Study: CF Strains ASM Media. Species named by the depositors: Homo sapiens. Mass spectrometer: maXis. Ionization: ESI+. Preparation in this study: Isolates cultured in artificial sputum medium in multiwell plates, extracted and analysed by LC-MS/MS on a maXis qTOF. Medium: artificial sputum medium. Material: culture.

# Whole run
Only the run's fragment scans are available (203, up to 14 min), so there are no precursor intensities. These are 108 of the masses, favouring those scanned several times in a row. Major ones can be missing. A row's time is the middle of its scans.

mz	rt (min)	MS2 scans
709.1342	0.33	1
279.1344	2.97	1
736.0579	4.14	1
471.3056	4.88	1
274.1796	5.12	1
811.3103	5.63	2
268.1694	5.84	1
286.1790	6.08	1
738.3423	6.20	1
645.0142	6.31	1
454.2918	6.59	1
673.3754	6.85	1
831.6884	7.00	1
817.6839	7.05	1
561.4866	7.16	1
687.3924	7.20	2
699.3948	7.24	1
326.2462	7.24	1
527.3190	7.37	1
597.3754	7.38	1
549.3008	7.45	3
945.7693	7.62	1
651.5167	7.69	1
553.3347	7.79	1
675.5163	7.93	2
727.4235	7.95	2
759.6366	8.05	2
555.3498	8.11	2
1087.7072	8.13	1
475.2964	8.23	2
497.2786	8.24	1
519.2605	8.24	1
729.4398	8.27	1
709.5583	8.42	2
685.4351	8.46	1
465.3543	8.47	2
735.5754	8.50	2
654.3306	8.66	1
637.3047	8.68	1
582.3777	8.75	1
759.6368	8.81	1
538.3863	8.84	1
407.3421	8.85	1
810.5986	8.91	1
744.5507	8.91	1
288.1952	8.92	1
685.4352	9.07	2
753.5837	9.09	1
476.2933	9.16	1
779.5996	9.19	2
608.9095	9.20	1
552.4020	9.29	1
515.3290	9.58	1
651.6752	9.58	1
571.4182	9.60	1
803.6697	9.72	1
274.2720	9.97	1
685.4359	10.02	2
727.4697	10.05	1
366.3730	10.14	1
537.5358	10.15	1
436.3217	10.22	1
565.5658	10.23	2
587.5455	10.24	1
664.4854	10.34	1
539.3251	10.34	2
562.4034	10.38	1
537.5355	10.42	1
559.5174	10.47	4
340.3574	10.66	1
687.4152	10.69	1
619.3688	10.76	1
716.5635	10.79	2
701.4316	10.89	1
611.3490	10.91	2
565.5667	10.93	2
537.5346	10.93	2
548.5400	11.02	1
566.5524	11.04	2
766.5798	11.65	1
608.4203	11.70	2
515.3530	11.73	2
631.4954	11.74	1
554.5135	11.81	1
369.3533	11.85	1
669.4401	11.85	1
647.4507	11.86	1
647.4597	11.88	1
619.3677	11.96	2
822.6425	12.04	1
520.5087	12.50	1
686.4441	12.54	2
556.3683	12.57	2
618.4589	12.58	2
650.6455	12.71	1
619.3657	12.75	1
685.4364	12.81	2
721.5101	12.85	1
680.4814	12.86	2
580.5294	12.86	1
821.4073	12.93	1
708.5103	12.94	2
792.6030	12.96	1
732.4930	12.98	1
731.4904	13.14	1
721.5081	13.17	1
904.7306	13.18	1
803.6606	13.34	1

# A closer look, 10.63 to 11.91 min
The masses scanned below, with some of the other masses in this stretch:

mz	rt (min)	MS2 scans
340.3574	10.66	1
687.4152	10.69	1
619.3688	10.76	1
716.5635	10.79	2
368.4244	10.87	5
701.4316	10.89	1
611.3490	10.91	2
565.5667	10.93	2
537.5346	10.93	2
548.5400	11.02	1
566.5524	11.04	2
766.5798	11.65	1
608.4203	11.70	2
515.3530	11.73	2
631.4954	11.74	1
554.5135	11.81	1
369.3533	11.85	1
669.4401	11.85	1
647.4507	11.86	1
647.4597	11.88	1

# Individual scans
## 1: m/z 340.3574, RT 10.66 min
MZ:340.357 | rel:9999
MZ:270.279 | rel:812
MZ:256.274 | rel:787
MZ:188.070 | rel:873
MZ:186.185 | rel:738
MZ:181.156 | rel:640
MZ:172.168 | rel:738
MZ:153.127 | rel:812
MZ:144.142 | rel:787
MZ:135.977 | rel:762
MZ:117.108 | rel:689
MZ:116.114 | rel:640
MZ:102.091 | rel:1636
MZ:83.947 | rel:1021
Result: Ion formula probably C22H46NO+.

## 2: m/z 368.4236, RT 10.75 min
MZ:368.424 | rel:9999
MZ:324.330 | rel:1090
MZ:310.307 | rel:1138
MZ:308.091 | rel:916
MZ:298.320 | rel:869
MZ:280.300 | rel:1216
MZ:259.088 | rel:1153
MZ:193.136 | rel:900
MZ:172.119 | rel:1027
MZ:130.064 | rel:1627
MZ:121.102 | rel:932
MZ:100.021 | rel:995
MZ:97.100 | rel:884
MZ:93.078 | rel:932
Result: Ion formula probably C25H54N+. This scan alone may not settle the call.

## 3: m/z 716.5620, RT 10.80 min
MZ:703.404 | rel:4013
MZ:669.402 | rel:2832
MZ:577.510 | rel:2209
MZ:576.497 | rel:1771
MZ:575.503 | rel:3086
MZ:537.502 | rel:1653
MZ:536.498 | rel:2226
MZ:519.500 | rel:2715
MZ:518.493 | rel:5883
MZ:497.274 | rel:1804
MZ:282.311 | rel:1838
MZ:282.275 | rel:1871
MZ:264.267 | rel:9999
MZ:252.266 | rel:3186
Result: C40H78NO9+; most likely C40H77NO9 as [M+H]+. No structure assigned.
Annotated peaks: 264.267 C18H34N+; 518.493 C34H64NO2+; 537.502 C38H65O+; 575.503 C37H67O4+

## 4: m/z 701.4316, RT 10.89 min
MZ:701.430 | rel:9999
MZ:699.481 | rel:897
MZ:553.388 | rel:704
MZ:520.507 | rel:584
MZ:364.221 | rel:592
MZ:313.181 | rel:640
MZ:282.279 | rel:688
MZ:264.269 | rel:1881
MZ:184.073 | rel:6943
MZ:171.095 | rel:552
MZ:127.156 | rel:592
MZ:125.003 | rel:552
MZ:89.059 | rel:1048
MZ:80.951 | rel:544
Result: By mass alone: 89.059 C4H9O2+. Possible markers: 89.059 (polyethylene glycol unit). Formula: undetermined. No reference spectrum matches.

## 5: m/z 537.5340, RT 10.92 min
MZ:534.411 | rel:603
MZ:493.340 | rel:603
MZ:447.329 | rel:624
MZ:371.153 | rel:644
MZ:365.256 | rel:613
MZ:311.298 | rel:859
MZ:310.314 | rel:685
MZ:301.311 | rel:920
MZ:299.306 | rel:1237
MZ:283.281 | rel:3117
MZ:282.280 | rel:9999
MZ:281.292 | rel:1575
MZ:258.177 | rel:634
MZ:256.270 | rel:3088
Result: Ion formula probably C34H69N2O2+.
Structure candidates for C34H68N2O2 [M+H]+, most likely first: 20% N-[2-(hexadecanoylamino)ethyl]hexadecanamide, CCCCCCCCCCCCCCCC(=O)NCCNC(=O)CCCCCCCCCCCCCCC; 3% 2-hexyl-N-[2-(2-hexyldecanoylamino)ethyl]decanamide, CCCCCCCCC(CCCCCC)C(=O)NCCNC(=O)C(CCCCCC)CCCCCCCC; 77% other
Annotated peaks: 282.280 C18H36NO+; 299.306 C18H39N2O+; 301.311 C19H41O2+

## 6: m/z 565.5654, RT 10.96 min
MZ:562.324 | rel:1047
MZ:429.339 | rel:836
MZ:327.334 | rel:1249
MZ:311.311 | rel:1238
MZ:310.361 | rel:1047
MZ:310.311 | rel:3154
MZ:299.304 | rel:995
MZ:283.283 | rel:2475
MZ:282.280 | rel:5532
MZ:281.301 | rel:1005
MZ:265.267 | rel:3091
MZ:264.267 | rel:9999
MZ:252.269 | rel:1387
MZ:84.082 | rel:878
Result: Tentatively N-[2-(hexadecanoylamino)ethyl]octadecanamide, CCCCCCCCCCCCCCCCCC(=O)NCCNC(=O)CCCCCCCCCCCCCCC or a related isomer (C36H72N2O2, [M+H]+).
Annotated peaks: 84.082 C5H10N+; 252.269 C17H34N+; 264.267 C18H34N+; 282.280 C18H36NO+; 299.304 C18H39N2O+; 310.311 C20H40NO+; 327.334 C20H43N2O+

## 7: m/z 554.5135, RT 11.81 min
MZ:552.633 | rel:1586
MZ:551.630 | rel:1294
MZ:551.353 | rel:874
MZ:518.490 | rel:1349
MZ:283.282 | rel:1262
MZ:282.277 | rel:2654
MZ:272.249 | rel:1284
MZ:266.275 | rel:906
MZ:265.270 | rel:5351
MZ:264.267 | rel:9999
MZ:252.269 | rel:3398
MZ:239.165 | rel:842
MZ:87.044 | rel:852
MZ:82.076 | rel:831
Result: Likely the lipid Cer 34:1;O3 (C34H67NO4, [M+H]+).
Annotated peaks: 87.044 C4H7O2+; 239.165 C14H23O3+; 252.269 C17H34N+; 264.267 C18H34N+; 282.277 C18H36NO+; 518.490 C34H64NO2+ loss of 2 H2O

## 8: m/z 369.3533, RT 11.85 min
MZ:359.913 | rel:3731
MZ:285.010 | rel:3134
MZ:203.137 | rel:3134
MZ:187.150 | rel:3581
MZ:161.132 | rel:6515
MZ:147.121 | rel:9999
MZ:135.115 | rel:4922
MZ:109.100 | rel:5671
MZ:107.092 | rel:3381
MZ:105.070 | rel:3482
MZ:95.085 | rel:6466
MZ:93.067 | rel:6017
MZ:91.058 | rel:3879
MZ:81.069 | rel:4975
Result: Ion formula probably C27H45+.

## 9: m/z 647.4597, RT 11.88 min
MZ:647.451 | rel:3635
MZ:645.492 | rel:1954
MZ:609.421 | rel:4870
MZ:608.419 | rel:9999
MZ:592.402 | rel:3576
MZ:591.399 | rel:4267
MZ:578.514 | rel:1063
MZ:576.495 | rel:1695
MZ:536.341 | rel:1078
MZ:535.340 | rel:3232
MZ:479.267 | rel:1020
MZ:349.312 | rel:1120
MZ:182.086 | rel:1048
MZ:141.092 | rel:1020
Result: Ion formula probably C42H64O3P+.

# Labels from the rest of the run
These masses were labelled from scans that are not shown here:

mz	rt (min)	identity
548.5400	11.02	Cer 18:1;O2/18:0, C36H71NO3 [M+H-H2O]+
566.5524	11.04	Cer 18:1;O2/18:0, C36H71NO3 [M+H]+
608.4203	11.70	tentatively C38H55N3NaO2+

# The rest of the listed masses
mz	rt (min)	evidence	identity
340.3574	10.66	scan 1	tentatively C22H46NO+
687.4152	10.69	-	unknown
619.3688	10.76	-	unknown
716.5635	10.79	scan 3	probably C40H77NO9 [M+H]+
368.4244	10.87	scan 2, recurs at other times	tentatively C25H54N+ (perhaps background, or a peak's tail)
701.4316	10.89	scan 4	unknown
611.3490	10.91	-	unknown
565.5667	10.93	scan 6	tentatively N-[2-(hexadecanoylamino)ethyl]octadecanamide or an isomer, C36H72N2O2 [M+H]+, usually a lab contaminant
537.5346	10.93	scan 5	tentatively C34H69N2O2+
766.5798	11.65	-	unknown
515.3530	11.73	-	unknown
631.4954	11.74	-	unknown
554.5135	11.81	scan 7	likely Cer 34:1;O3, C34H67NO4 [M+H]+
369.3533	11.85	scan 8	tentatively C27H45+
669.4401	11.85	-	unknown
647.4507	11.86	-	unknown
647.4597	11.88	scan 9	tentatively C42H64O3P+